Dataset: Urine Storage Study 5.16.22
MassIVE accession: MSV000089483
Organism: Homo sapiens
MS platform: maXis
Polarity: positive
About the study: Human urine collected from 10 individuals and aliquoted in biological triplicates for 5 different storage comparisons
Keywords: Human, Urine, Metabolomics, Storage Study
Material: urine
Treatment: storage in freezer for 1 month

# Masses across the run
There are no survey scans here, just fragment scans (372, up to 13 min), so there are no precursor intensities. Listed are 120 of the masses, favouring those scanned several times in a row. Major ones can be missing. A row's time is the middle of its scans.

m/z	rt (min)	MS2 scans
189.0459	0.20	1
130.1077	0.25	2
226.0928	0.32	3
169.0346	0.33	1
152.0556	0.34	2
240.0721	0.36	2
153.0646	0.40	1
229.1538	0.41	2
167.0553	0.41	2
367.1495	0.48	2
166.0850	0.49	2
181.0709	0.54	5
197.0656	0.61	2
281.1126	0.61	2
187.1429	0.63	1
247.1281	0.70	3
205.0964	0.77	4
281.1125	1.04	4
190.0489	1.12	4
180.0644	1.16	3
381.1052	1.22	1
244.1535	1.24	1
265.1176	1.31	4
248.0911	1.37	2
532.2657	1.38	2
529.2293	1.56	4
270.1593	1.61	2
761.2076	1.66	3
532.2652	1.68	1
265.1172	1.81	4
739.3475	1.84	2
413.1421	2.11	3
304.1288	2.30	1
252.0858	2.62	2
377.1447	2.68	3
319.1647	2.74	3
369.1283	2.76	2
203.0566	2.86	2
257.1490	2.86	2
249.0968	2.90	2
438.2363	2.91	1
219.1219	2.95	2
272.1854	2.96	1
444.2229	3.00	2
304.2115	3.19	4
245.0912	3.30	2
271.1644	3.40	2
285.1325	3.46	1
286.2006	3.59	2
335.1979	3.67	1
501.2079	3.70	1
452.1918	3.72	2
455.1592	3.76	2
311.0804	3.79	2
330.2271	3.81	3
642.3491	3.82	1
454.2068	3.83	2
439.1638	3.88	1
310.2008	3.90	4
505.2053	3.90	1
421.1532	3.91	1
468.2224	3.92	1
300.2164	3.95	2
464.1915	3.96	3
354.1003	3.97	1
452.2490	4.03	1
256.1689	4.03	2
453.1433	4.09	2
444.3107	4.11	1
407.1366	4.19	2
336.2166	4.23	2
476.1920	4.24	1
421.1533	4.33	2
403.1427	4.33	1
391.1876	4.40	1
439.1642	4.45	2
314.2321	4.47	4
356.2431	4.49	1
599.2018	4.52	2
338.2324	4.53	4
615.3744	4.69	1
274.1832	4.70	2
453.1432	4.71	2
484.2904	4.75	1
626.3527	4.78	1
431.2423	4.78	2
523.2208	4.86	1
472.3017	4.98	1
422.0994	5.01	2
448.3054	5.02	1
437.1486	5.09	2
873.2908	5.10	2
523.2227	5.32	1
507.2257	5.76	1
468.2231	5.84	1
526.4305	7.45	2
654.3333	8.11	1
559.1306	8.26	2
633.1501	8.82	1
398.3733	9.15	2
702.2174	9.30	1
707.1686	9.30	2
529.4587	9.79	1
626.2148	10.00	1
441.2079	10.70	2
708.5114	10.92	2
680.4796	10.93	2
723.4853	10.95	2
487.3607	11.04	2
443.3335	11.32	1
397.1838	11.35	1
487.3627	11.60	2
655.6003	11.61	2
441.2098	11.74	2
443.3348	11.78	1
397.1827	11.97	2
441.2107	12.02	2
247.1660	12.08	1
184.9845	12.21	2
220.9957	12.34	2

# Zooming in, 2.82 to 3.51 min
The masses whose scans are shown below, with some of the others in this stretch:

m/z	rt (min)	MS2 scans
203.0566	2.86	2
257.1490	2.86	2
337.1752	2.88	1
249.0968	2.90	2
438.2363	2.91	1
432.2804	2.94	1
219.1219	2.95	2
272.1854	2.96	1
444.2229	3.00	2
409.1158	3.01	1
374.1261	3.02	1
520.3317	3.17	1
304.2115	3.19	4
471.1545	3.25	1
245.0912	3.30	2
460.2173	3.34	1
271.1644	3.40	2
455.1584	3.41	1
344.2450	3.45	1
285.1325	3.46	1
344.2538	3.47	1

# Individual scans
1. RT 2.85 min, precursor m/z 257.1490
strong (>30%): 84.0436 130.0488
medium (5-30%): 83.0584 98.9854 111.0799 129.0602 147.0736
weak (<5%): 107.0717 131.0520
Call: C12H21N2O4+; most likely C12H20N2O4 as [M+H]+. No structure assigned. Estimated probability 0.71. Class: Carboxylic acids and derivatives.
Possible structures for C12H20N2O4 [M+H]+ (probability):
  N(2)-[(2E)-3-methylhex-2-enoyl]-glutamine, CCCC(C)=CC(=O)NC(CCC(N)=O)C(=O)O (17%)
  5-amino-2-(hept-2-enoylamino)-5-oxopentanoic acid, CCCCC=CC(=O)NC(CCC(N)=O)C(=O)O (in silico) (6%)
  not listed (77%)
Peak formulas, by exact mass:
  130.0488 C5H8NO3+ (C7H13NO lost)
  111.0799 C7H11O+ (C5H10N2O3 lost)
  84.0436 C4H6NO+ (C8H15NO3 lost)

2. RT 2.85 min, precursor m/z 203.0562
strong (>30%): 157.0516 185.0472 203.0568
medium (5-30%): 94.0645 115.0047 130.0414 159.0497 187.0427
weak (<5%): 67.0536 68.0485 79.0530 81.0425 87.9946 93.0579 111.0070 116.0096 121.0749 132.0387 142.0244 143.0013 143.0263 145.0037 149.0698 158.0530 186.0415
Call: Low-mass fragments fit 121.0749 C7H9N2+, 94.0645 C6H8N+, 79.0530 C6H7+. Formula: undetermined. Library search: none.

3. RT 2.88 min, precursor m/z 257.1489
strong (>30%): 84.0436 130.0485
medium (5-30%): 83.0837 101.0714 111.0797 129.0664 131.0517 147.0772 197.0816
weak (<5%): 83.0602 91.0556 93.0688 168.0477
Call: C12H21N2O4+; most likely C12H20N2O4 as [M+H]+. No structure assigned. Estimated probability 0.71. Class: Carboxylic acids and derivatives.
Possible structures for C12H20N2O4 [M+H]+ (probability):
  N(2)-[(2E)-3-methylhex-2-enoyl]-glutamine, CCCC(C)=CC(=O)NC(CCC(N)=O)C(=O)O (17%)
  5-amino-2-(hept-2-enoylamino)-5-oxopentanoic acid, CCCCC=CC(=O)NC(CCC(N)=O)C(=O)O (in silico) (6%)
  not listed (77%)
Peak formulas, by exact mass:
  130.0485 C5H8NO3+ (C7H13NO lost)
  111.0797 C7H11O+ (C5H10N2O3 lost)
  93.0688 C7H9+ (C5H12N2O4 lost)
  84.0436 C4H6NO+ (C8H15NO3 lost)
  83.0602 C4H7N2+ (C8H14O4 lost)

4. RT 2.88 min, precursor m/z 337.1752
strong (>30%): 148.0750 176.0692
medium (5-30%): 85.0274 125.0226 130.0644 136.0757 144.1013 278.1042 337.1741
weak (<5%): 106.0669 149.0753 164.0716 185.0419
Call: Ion formula probably C17H25N2O5+. Estimated probability 0.66.
Possible structures for C17H24N2O5 [M+H]+ (probability):
  C[N+](C)(C)CC(CC(=O)[O-])OC(=O)CCC(=O)Nc1ccccc1 (in silico) (14%)
  not listed (86%)
Peak formulas, by exact mass:
  337.1741 C17H25N2O5+ precursor
  176.0692 C10H10NO2+ (C7H15NO3 lost)
  148.0750 C9H10NO+ (C8H15NO4 lost)
  144.1013 C7H14NO2+ (C10H11NO3 lost)
  130.0644 C9H8N+
  125.0226 C6H5O3+
  85.0274 C4H5O2+

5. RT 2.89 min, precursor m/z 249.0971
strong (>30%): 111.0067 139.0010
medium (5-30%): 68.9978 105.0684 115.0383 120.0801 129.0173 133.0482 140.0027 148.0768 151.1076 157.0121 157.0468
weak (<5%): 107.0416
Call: Low-mass fragments fit 129.0173 C5H5O4+, 120.0801 C8H10N+, 115.0383 C5H7O3+, 105.0684 C8H9+. Possible markers: 120.0801 (phenylalanine immonium). Formula: undetermined. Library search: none.

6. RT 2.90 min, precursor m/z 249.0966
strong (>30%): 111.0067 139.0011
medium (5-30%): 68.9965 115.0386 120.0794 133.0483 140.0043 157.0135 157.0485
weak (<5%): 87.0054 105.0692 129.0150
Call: Low-mass fragments fit 120.0794 C8H10N+, 115.0386 C5H7O3+. Formula: undetermined. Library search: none.

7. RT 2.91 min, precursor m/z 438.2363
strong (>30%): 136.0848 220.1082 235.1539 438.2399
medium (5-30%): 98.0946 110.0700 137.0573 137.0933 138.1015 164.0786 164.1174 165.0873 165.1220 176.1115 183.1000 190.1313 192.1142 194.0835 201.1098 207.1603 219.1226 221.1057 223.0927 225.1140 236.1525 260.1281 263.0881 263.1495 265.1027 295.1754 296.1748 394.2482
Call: Low-mass fragments fit 138.1015 C7H12N3+, 110.0700 C5H8N3+. Possible markers: 110.0700 (histidine immonium). Formula: undetermined. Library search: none.

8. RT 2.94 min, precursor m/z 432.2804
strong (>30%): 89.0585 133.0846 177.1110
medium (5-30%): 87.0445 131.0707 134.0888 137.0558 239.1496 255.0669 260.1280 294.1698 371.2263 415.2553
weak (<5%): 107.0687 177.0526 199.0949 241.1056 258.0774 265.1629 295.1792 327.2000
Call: Tentatively Nonaethylene glycol, OCCOCCOCCOCCOCCOCCOCCOCCOCCO (C18H38O10, [M+NH4]+). This scan alone may not settle the call. Estimated probability 0.61.
Possible structures for C18H38O10 [M+NH4]+ (probability):
  Nonaethylene glycol, OCCOCCOCCOCCOCCOCCOCCOCCOCCO (61%)
  not listed (39%)
Peak formulas, by exact mass:
  371.2263 C16H35O9+ (C2H7NO lost)
  177.1110 C8H17O4+
  133.0846 C6H13O3+
  89.0585 C4H9O2+

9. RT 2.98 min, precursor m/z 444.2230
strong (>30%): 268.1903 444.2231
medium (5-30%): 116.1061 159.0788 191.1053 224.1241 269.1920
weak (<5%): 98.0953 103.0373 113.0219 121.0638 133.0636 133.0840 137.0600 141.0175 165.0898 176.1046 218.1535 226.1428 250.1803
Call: Precursor loses C6H8O6 to 268.1903. Low-mass fragments fit 116.1061 C6H14NO+. Formula: undetermined. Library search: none.

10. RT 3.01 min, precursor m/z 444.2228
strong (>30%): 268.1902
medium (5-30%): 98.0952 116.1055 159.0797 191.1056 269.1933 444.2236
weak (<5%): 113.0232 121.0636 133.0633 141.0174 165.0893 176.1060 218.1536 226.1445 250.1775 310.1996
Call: The ion is C21H34NO9+.

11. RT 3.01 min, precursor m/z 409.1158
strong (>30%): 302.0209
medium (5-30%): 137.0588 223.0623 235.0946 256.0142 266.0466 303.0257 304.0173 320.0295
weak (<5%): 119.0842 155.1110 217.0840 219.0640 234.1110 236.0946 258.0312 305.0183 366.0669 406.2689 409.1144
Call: Ion formula probably C19H22ClN2O6+. Much of the strong signal is not assigned to this ion.

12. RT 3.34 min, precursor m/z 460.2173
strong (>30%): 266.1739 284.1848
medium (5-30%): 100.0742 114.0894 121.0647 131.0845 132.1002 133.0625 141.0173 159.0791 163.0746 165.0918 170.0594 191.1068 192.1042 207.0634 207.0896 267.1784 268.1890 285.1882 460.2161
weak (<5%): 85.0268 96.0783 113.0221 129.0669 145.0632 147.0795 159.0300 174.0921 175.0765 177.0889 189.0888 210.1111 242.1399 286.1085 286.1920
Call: C21H34NO10+; most likely C21H33NO10 as [M+H]+. No structure assigned.

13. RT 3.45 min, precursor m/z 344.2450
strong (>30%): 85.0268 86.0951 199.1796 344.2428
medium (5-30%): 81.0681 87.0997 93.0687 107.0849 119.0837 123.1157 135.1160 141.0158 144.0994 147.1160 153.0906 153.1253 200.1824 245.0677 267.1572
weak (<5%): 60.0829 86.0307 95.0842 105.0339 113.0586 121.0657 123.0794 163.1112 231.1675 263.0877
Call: Low-mass fragments fit 135.1160 C10H15+, 123.1157 C9H15+, 107.0849 C8H11+, 93.0687 C7H9+, 86.0951 C5H12N+. Possible markers: 86.0951 (leucine or isoleucine immonium). Formula: undetermined. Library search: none.

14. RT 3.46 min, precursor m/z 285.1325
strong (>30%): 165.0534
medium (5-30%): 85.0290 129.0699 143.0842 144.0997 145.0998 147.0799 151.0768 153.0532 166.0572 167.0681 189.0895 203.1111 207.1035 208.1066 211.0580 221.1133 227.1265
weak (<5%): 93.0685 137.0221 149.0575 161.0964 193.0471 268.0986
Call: C14H21O6+; most likely C14H20O6 as [M+H]+. No structure assigned. This scan alone may not settle the call. Estimated probability 0.80.
Peak formulas, by exact mass:
  227.1265 C12H19O4+ (C2H2O2 lost)
  211.0580 C10H11O5+ (C4H10O lost)
  189.0895 C12H13O2+
  167.0681 C9H11O3+ (C5H10O3 lost)
  165.0534 C9H9O3+ (C5H12O3 lost)
  153.0532 C8H9O3+ (C6H12O3 lost)
  147.0799 C10H11O+ (C4H10O5 lost)
  145.0998 C11H13+ (C3H8O6 lost)
  143.0842 C11H11+
  137.0221 C7H5O3+ (C7H16O3 lost)
  93.0685 C7H9+ (C7H12O6 lost)

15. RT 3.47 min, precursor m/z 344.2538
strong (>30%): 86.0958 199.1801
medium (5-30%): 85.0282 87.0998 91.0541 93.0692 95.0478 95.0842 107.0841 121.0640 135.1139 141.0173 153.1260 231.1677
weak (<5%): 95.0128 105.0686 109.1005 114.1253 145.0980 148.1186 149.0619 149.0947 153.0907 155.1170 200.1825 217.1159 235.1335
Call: C17H34N3O4+; most likely C17H33N3O4 as [M+H]+. No structure assigned. Estimated probability 0.82.
Peak formulas, by exact mass:
  231.1677 C11H23N2O3+ (C6H11NO lost)
  155.1170 C8H15N2O+ (C9H19NO3 lost)
  153.1260 C10H17O+ (C7H17N3O3 lost)
  141.0173 C6H5O4+
  121.0640 C8H9O+
  107.0841 C8H11+
  105.0686 C8H9+
  95.0842 C7H11+
  95.0478 C6H7O+
  95.0128 C5H3O2+
  93.0692 C7H9+
  91.0541 C7H7+
  86.0958 C5H12N+
  85.0282 C4H5O2+

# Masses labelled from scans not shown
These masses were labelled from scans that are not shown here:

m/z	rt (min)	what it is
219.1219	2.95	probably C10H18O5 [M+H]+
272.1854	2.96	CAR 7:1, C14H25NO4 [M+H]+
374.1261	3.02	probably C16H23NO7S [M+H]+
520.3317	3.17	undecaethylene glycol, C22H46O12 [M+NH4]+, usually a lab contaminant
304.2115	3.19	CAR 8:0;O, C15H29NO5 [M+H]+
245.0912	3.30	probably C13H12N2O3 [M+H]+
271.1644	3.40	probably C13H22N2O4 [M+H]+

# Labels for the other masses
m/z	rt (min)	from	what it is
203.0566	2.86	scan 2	unknown
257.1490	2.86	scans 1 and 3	probably C12H20N2O4 [M+H]+
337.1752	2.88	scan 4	tentatively C17H25N2O5+
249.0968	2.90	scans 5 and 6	unknown
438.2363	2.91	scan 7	unknown
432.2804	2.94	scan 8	tentatively Nonaethylene glycol, C18H38O10 [M+NH4]+, usually a lab contaminant
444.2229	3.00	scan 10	probably C21H34NO9+
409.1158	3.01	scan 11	tentatively C19H22ClN2O6+ (the spectrum may be mixed)
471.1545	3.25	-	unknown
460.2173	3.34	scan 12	probably C21H33NO10 [M+H]+
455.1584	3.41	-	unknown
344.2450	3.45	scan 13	unknown
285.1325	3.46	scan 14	probably C14H20O6 [M+H]+
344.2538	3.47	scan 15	probably C17H33N3O4 [M+H]+